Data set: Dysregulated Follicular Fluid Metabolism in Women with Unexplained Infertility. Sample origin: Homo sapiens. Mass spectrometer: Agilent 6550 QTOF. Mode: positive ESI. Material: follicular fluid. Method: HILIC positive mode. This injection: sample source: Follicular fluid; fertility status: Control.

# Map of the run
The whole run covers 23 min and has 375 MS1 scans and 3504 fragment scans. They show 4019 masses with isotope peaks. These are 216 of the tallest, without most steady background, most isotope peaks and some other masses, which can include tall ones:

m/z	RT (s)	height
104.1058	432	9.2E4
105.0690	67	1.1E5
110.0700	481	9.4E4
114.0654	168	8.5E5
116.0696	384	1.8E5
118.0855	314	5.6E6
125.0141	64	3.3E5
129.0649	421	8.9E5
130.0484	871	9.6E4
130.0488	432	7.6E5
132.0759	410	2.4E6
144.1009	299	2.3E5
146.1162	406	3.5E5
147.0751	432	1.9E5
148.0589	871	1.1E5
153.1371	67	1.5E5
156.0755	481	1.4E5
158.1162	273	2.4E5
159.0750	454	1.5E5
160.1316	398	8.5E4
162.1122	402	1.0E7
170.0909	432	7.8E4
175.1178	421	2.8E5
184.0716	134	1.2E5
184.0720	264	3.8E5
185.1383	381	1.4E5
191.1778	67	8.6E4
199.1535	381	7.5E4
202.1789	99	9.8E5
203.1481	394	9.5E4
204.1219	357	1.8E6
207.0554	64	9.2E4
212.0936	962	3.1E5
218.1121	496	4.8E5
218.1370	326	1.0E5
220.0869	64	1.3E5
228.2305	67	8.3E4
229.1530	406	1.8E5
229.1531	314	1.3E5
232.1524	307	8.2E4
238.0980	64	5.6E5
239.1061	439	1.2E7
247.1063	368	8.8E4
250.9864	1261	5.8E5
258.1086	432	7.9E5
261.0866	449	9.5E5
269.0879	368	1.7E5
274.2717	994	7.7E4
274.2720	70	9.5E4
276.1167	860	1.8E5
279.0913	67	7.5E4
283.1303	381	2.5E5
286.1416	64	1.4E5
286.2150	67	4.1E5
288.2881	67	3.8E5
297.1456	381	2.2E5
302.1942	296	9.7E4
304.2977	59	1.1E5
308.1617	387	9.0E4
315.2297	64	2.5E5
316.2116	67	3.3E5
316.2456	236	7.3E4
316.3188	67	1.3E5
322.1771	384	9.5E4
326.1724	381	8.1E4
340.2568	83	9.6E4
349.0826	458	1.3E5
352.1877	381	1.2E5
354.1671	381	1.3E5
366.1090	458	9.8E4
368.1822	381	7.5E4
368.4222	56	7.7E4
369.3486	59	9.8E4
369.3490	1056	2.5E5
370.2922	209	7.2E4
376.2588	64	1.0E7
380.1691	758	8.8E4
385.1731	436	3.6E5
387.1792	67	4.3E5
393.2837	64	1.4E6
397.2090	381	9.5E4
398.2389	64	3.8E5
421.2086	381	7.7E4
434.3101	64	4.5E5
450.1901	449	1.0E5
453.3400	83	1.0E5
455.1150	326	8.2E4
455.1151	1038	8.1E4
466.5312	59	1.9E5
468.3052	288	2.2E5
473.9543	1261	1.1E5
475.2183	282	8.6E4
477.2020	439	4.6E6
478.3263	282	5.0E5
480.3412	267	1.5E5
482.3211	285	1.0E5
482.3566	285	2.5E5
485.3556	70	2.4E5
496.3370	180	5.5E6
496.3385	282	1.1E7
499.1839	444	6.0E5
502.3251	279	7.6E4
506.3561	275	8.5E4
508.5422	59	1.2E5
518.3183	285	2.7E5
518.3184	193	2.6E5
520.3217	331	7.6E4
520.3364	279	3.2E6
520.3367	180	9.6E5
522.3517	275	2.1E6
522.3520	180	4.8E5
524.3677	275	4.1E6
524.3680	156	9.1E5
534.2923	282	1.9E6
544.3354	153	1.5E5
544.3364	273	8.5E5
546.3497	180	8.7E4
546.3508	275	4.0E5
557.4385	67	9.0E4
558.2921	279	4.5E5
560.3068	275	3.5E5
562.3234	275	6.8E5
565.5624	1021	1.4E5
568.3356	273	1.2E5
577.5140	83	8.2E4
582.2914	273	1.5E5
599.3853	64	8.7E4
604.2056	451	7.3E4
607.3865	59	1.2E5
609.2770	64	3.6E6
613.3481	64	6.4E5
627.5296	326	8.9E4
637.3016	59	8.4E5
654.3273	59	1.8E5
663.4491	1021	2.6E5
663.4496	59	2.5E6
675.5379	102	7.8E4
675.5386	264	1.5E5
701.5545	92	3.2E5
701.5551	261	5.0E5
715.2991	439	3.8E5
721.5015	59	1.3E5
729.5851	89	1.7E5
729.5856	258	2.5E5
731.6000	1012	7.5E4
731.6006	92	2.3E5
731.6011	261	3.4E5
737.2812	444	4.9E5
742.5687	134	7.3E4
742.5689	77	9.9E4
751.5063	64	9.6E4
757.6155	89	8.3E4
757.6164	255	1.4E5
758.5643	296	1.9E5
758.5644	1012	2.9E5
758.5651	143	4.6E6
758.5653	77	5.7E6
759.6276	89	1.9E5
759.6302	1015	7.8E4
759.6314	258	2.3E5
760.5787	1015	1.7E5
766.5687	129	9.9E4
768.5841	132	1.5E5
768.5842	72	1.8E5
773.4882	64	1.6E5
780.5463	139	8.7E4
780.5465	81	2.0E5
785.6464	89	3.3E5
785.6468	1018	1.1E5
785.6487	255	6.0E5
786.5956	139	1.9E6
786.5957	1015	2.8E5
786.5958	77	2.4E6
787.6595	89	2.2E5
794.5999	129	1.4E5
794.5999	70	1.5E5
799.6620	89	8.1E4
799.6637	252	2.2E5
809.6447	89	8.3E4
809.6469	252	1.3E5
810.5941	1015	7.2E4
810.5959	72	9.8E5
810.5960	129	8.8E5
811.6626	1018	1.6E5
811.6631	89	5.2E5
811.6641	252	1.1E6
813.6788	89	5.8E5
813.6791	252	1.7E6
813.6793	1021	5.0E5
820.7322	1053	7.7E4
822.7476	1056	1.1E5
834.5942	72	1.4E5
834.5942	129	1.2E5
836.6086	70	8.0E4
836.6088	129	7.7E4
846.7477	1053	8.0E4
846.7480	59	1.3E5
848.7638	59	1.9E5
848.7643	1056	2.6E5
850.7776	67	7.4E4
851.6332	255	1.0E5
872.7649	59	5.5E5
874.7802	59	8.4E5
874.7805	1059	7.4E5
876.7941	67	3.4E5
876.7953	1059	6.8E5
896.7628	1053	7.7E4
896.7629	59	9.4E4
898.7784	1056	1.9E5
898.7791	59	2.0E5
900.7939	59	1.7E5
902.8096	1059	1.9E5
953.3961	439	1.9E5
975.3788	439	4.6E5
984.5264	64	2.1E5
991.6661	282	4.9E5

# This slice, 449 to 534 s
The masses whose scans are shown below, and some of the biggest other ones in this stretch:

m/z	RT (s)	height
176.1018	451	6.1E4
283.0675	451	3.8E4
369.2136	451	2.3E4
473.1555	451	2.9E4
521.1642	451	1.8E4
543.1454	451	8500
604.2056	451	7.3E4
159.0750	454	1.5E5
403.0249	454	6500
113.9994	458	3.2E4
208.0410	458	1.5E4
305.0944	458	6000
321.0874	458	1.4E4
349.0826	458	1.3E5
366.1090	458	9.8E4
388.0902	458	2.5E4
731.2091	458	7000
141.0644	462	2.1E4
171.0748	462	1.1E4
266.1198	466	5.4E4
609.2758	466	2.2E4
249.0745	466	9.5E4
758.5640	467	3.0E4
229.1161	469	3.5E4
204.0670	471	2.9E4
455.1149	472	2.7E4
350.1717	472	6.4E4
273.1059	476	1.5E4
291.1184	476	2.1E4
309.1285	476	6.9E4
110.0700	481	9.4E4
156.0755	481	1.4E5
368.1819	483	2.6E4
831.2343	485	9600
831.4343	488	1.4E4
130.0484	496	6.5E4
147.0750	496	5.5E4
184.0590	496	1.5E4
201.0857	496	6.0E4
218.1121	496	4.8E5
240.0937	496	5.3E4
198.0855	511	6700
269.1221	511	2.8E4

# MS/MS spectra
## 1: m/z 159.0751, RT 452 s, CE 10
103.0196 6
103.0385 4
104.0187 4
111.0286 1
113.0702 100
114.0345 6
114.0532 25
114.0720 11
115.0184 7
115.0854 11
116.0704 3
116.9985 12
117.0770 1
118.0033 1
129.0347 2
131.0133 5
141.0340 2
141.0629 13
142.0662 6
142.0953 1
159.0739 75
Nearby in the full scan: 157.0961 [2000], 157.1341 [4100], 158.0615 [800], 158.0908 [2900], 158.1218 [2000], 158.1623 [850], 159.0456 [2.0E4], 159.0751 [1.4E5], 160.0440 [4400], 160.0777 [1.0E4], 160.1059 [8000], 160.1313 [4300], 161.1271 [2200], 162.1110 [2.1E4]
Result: Composition C6H11N2O3+; not identified further. Another ion of the same compound would help confirm this. Estimated probability 0.98.
Peak assignments:
113.0702 = C5H9N2O+ (CH2O2 lost)
114.0532 = C5H8NO2+ (CH3NO lost)
115.0854 = C5H11N2O+ (CO2 lost)
159.0739 = C6H11N2O3+ (precursor)

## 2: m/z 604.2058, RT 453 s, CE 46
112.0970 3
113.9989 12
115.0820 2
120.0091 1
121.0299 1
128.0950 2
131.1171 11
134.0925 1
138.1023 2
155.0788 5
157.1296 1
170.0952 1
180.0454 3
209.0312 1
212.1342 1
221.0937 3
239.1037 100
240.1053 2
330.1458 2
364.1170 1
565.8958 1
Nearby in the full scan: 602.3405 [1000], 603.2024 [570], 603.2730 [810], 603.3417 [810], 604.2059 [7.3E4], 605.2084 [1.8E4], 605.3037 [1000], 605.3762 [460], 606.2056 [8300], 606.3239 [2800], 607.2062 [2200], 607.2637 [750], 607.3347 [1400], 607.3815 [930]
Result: Low-mass fragments fit 131.1171 C6H15N2O+. Tentative formulas, best first: C18H39N5NaO14S+, score 0.24. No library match.

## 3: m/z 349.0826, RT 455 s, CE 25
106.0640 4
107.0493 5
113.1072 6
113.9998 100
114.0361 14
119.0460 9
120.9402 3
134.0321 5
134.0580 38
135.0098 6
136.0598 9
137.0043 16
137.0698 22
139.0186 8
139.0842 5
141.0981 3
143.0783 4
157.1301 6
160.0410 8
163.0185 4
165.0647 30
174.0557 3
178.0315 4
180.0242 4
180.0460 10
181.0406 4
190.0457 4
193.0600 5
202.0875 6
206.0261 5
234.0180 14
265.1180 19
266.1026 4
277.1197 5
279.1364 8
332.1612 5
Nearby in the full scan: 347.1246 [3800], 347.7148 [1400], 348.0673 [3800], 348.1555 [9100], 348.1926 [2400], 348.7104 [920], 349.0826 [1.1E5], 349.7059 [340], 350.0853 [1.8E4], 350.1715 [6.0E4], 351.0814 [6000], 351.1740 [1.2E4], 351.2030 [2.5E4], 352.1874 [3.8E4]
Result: C16H17N2O5S+; most likely C16H16N2O5S as [M+H]+. No structure assigned. Estimated probability 0.91.
Peak assignments:
113.9998 = C4H4NOS+
114.0361 = C5H8NS+
134.0580 = C8H8NO+
135.0098 = C4H7O3S+
137.0043 = C7H5OS+
137.0698 = C7H9N2O+
160.0410 = C6H10NO2S+
165.0647 = C8H9N2O2+
178.0315 = C9H8NOS+
180.0460 = C9H10NOS+
181.0406 = C8H9N2OS+
193.0600 = C9H9N2O3+
206.0261 = C10H8NO2S+

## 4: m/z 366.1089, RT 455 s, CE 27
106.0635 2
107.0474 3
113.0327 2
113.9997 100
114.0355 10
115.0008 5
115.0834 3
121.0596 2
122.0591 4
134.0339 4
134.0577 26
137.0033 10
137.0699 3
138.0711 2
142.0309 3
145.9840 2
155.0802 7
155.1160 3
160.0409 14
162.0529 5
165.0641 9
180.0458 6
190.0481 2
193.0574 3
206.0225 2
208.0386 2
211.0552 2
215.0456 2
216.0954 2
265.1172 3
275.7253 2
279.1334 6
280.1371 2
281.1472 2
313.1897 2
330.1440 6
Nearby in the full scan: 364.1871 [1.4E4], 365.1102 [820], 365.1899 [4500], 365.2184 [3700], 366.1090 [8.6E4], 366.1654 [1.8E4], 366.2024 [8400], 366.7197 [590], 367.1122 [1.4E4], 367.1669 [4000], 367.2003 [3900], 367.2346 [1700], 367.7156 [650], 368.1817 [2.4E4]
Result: Formula C16H19N3O5S, ion [M+H]+. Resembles Amoxicillin (O=C(NC1C(=O)N2C1SC(C)(C)C2C(=O)O)C(N)c1ccc(O)cc1) but not peak for peak; possibly an isomer. (Organoheterocyclic compounds > Lactams).
Peak assignments:
106.0635 = C7H8N+
107.0474 = C7H7O+
113.9997 = C4H4NOS+
114.0355 = C5H8NS+
121.0596 = C3H9N2O3+
122.0591 = C7H8NO+
134.0339 = C6H4N3O+
137.0699 = C7H9N2O+
142.0309 = C6H8NOS+
160.0409 = C6H10NO2S+
162.0529 = C9H8NO2+
165.0641 = C8H9N2O2+
180.0458 = C9H10NOS+

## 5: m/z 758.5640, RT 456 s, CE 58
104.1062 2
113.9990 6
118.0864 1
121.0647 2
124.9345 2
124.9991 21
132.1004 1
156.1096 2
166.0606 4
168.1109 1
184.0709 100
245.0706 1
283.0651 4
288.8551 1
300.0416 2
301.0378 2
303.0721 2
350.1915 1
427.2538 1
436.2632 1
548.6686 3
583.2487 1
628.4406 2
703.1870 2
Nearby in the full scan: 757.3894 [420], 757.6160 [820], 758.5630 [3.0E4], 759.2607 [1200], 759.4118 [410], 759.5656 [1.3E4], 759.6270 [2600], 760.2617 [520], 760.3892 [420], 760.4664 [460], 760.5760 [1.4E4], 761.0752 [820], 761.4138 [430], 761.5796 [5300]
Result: Level 3: PC 34:2 | C42H80NO8P | [M+H]+.
Peak assignments:
124.9991 = C2H6O4P+
184.0709 = C5H15NO4P+

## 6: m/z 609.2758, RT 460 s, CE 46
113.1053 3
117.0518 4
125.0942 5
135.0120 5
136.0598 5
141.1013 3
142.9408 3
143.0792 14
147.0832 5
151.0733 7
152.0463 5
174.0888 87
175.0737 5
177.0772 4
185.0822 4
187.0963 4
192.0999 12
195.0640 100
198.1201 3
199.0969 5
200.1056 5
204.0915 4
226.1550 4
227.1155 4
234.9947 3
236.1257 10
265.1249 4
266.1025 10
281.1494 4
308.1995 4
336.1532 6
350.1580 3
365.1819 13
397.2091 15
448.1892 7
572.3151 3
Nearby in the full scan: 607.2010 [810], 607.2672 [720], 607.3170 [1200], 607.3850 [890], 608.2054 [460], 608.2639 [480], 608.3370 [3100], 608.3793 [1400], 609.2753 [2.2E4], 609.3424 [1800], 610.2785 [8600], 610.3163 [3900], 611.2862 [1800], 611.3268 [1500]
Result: Reserpine, COC(=O)C1C2CC3c4[nH]c5cc(OC)ccc5c4CCN3CC2CC(OC(=O)c2cc(OC)c(OC)c(OC)c2)C1OC or a close isomer (C33H40N2O9, [M+H]+). Estimated probability 0.94. Class: Corynanthean-type alkaloids.
Structure candidates for C33H40N2O9 [M+H]+, most likely first:
0.44 Reserpine, COC(=O)C1C2CC3c4[nH]c5cc(OC)ccc5c4CCN3CC2CC(OC(=O)c2cc(OC)c(OC)c(OC)c2)C1OC
0.09 Methoserpidine, COC(=O)C1C2CC3c4[nH]c5ccc(OC)cc5c4CCN3CC2CC(OC(=O)c2cc(OC)c(OC)c(OC)c2)C1OC
0.47 something else
Peak assignments:
125.0942 = C8H13O+
136.0598 = C4H10NO4+
151.0733 = C9H11O2+
174.0888 = C11H12NO+
175.0737 = C11H11O2+
192.0999 = C11H14NO2+
195.0640 = C10H11O4+
200.1056 = C13H14NO+
227.1155 = C14H15N2O+
236.1257 = C13H18NO3+
266.1025 = C16H14N2O2+•
365.1819 = C22H25N2O3+
397.2091 = C23H29N2O4+

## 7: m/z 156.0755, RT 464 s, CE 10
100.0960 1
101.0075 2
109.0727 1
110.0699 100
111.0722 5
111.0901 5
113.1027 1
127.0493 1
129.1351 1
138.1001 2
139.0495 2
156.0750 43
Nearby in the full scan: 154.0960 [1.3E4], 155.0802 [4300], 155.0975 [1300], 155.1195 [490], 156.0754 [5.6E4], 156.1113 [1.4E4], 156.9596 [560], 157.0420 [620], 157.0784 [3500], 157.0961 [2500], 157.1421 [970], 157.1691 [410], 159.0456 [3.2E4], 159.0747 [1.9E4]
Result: [M+H]+ of C6H9N3O2: histidine, NC(Cc1c[nH]cn1)C(=O)O. Estimated probability 0.91. Class: Carboxylic acids and derivatives.
Structure candidates for C6H9N3O2 [M+H]+, most likely first:
0.91 histidine, NC(Cc1c[nH]cn1)C(=O)O
0.09 something else
Peak assignments:
110.0699 = C5H8N3+ histidine immonium
156.0750 = C6H10N3O2+ (precursor)

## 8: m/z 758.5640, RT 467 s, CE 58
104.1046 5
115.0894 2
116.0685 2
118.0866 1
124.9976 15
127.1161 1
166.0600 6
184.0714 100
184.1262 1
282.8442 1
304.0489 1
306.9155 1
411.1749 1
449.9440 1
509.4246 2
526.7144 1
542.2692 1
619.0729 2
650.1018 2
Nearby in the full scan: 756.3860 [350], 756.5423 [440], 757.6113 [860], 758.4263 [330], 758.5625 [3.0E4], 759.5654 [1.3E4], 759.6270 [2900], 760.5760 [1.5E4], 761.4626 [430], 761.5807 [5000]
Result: phosphatidylcholine; PC 34:2; C42H80NO8P; [M+H]+.
Peak assignments:
184.0714 = C5H15NO4P+

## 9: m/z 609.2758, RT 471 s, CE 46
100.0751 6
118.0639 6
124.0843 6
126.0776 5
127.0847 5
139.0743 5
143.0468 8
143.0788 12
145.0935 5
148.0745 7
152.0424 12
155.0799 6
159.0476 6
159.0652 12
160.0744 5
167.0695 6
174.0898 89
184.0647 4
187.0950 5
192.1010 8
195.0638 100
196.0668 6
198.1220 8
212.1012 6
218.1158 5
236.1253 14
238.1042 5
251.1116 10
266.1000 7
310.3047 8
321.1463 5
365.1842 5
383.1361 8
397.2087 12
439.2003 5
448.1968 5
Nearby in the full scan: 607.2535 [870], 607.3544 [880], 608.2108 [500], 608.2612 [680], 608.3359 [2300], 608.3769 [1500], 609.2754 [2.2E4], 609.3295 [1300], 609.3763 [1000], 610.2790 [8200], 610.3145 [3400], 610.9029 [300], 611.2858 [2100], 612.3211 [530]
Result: Reserpine, COC(=O)C1C2CC3c4[nH]c5cc(OC)ccc5c4CCN3CC2CC(OC(=O)c2cc(OC)c(OC)c(OC)c2)C1OC or a close isomer (C33H40N2O9, [M+H]+). Estimated probability 0.94. Class: Corynanthean-type alkaloids.
Structure candidates for C33H40N2O9 [M+H]+, most likely first:
0.44 Reserpine, COC(=O)C1C2CC3c4[nH]c5cc(OC)ccc5c4CCN3CC2CC(OC(=O)c2cc(OC)c(OC)c(OC)c2)C1OC
0.09 Methoserpidine, COC(=O)C1C2CC3c4[nH]c5ccc(OC)cc5c4CCN3CC2CC(OC(=O)c2cc(OC)c(OC)c(OC)c2)C1OC
0.47 something else
Peak assignments:
100.0751 = C5H10NO+
118.0639 = C8H8N+
127.0847 = C6H11N2O+
139.0743 = C8H11O2+
148.0745 = C9H10NO+
155.0799 = C7H11N2O2+
160.0744 = C10H10NO+
167.0695 = C9H11O3+
174.0898 = C11H12NO+
187.0950 = C9H15O4+
192.1010 = C11H14NO2+
195.0638 = C10H11O4+
218.1158 = C13H16NO2+
236.1253 = C13H18NO3+
266.1000 = C13H16NO5+
321.1463 = C21H21O3+
397.2087 = C23H29N2O4+

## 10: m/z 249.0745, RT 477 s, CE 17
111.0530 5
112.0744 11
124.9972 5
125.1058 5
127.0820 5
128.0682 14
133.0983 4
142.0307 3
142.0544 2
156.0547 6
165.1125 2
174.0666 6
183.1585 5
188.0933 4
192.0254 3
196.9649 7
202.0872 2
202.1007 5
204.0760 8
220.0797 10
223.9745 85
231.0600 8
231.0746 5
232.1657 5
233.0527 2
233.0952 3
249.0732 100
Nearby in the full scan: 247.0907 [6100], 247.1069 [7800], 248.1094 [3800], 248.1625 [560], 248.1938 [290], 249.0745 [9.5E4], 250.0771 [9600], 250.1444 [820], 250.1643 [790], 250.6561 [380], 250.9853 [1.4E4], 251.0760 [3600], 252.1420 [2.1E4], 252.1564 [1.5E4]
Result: Low-mass fragments fit 112.0744 C6H10NO+. No formula scored well. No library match.

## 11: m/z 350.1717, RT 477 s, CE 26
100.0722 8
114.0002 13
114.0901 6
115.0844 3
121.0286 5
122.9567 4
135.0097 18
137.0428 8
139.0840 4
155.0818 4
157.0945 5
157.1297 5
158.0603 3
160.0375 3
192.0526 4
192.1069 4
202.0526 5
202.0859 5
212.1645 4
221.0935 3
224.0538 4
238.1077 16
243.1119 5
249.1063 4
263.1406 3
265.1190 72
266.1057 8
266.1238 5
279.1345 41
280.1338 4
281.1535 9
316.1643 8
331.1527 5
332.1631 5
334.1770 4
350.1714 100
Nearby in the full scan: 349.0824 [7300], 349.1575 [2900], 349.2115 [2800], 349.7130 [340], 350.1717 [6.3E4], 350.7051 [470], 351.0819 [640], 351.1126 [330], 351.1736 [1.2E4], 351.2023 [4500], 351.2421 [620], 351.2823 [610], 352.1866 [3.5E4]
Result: Low-mass fragments fit 114.0901 C6H12NO+. Tentative formulas, best first: C14H28N3O5S+, score 0.20. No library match.

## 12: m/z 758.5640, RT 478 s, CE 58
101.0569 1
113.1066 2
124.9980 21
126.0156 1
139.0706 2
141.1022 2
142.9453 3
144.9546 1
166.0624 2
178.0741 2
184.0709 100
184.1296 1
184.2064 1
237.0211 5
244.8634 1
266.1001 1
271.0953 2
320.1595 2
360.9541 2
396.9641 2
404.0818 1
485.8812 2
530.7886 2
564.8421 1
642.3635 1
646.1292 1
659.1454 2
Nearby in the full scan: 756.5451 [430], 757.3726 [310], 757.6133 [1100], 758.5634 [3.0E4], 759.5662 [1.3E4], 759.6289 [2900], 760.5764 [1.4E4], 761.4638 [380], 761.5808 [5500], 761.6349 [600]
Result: Fragments are those of a phosphatidylcholine. Mass fits PC 34:2, C42H80NO8P, as [M+H]+.
Peak assignments:
124.9980 = C2H6O4P+
184.0709 = C5H15NO4P+

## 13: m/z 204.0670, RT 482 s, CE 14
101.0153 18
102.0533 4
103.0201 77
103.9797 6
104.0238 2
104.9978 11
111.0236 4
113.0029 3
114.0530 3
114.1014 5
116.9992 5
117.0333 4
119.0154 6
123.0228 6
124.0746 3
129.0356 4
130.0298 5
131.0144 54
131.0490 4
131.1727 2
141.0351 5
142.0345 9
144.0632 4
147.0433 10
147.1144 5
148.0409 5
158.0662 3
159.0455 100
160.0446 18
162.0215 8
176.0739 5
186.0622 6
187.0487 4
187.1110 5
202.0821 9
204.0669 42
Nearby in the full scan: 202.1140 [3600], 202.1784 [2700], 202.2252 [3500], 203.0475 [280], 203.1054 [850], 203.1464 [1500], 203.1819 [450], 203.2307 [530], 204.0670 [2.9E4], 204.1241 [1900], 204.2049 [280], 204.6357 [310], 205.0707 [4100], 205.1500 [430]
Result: Losses from the precursor: CH3NO to 159.0455. Tentative formulas, best first: C8H14NO3S+, score 0.77. If C8H14NO3S+: assigned ions: 162.0215 C5H8NO3S+, 159.0455 C7H11O2S+, 148.0409 C5H10NO2S+, 141.0351 C7H9OS+, 131.0144 C5H7O2S+, 129.0356 C6H9OS+, 119.0154 C4H7O2S+, 117.0333 C8H5O+, 116.9992 C4H5O2S+, 103.9797 C2H2NO2S+, 103.0201 C4H7OS+. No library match.

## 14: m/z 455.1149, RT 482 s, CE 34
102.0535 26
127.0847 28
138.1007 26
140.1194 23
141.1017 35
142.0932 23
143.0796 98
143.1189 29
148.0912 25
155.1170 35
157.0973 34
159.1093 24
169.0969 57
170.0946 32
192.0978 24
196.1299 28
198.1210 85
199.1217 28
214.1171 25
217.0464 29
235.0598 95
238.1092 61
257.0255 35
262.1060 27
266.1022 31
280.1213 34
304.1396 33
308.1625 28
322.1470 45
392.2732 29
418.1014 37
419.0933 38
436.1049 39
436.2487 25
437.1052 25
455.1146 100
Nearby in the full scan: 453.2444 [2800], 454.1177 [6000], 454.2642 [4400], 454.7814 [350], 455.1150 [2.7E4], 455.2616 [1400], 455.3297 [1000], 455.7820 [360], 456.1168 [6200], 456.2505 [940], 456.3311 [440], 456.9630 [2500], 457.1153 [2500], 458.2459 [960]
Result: Losses from the precursor: 2 H2O to 419.0933. Low-mass fragments fit 170.0946 C12H12N+, 155.1170 C8H15N2O+, 143.0796 C6H11N2O2+, 102.0535 C4H8NO2+. No formula scored well. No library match.

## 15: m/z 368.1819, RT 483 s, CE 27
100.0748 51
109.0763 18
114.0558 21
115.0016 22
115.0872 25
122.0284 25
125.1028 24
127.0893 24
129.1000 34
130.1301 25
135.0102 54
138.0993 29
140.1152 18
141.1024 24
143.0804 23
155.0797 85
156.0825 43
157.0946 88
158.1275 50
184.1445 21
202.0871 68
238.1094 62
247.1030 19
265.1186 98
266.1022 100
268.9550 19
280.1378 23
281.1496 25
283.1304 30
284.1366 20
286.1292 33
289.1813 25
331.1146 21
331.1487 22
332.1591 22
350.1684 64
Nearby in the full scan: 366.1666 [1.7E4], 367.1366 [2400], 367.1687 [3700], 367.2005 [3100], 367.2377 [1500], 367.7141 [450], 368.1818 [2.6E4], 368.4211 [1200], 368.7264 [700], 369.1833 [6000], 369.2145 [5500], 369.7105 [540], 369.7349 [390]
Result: Low-mass fragments fit 158.1275 C7H16N3O+, 155.0797 C7H11N2O2+, 143.0804 C6H11N2O2+, 115.0016 C4H3O4+, 100.0748 C5H10NO+. No formula scored well. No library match.

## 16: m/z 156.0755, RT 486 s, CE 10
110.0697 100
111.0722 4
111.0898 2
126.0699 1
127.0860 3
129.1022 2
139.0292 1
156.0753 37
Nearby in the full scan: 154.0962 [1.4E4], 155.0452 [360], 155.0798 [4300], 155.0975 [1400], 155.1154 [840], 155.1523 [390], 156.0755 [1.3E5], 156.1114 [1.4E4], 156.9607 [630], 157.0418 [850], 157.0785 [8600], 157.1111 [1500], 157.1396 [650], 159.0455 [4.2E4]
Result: C6H10N3O2+; most likely C6H9N3O2 as [M+H]+. No structure assigned. Estimated probability 0.88.
Structure candidates for C6H9N3O2 [M+H]+, most likely first:
0.15 histidine, NC(Cc1c[nH]cn1)C(=O)O
0.85 something else
Peak assignments:
110.0697 = C5H8N3+ (CH2O2 lost)
156.0753 = C6H10N3O2+ (precursor)

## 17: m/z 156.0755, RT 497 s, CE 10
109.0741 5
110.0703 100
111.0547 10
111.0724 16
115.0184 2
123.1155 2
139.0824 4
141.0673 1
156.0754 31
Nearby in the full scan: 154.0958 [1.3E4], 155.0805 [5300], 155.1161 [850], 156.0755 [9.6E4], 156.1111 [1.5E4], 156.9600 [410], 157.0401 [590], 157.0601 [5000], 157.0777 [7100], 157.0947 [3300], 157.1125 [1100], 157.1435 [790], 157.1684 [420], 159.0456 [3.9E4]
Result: [M+H]+ of C6H9N3O2: histidine, NC(Cc1c[nH]cn1)C(=O)O. Estimated probability 0.90. Class: Carboxylic acids and derivatives.
Structure candidates for C6H9N3O2 [M+H]+, most likely first:
0.90 histidine, NC(Cc1c[nH]cn1)C(=O)O
0.10 something else
Peak assignments:
110.0703 = C5H8N3+ histidine immonium
111.0547 = C5H7N2O+ (CH3NO lost)
156.0754 = C6H10N3O2+ (precursor)

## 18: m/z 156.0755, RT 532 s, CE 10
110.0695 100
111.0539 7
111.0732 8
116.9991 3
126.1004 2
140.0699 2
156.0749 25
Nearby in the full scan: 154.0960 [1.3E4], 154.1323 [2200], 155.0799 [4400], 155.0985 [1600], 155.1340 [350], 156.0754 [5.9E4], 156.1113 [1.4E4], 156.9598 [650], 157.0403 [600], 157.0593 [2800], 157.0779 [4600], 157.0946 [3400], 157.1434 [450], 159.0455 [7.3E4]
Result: [M+H]+ of C6H9N3O2: histidine, NC(Cc1c[nH]cn1)C(=O)O. Estimated probability 0.91. Class: Carboxylic acids and derivatives.
Structure candidates for C6H9N3O2 [M+H]+, most likely first:
0.91 histidine, NC(Cc1c[nH]cn1)C(=O)O
0.09 something else
Peak assignments:
110.0695 = C5H8N3+ histidine immonium
111.0539 = C5H7N2O+ (CH3NO lost)
156.0749 = C6H10N3O2+ (precursor)

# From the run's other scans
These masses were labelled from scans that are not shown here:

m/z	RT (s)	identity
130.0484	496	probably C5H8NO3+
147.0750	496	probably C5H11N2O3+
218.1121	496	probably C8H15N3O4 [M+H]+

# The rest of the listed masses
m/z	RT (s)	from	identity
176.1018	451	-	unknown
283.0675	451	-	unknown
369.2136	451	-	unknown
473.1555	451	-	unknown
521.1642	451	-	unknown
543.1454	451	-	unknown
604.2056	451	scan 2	unknown
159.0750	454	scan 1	probably C6H11N2O3+
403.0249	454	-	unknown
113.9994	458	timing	probably an in-source fragment of the molecule that gives 366.1090 (tentatively Amoxicillin or an isomer)
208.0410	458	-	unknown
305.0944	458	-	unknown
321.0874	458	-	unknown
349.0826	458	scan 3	probably C16H16N2O5S [M+H]+
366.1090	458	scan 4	tentatively Amoxicillin or an isomer, C16H19N3O5S [M+H]+
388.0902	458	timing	probably [M+Na]+ of the molecule that gives 366.1090 (tentatively Amoxicillin or an isomer)
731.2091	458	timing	probably [2M+H]+ of the molecule that gives 366.1090 (tentatively Amoxicillin or an isomer)
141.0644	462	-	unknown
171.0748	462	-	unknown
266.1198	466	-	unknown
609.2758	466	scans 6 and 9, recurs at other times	Reserpine or an isomer, C33H40N2O9 [M+H]+, often an added standard (perhaps background, or a peak's tail)
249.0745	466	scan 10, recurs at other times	unknown (perhaps background, or a peak's tail)
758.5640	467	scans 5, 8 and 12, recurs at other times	PC 34:2, C42H80NO8P [M+H]+ (perhaps background, or a peak's tail)
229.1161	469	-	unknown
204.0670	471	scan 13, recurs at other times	unknown (perhaps background, or a peak's tail)
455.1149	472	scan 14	unknown
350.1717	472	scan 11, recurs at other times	unknown (perhaps background, or a peak's tail)
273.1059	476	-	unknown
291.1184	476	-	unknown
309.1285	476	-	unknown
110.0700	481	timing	probably an in-source fragment of the molecule that gives 156.0755 (histidine)
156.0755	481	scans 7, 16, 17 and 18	histidine, C6H9N3O2 [M+H]+
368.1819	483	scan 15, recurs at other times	unknown (perhaps background, or a peak's tail)
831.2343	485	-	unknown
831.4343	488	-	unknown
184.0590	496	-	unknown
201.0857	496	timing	probably [M+H-NH3]+ of the molecule that gives 218.1121 (C8H15N3O4)
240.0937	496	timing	probably [M+Na]+ of the molecule that gives 218.1121 (C8H15N3O4)
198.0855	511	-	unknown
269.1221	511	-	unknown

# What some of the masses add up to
- At 458 s, 4 masses probably come from one molecule, tentatively Amoxicillin or an isomer (C16H19N3O5S): 366.1090 [M+H]+, 388.0902 [M+Na]+, 731.2091 [2M+H]+ and 113.9994 fragment.
- At 481 s, 2 masses probably come from one molecule, histidine (C6H9N3O2): 156.0755 [M+H]+ and 110.0700 fragment.
- At 496 s, 3 masses probably come from one molecule, C8H15N3O4: 218.1121 [M+H]+, 240.0937 [M+Na]+ and 201.0857 [M+H-NH3]+.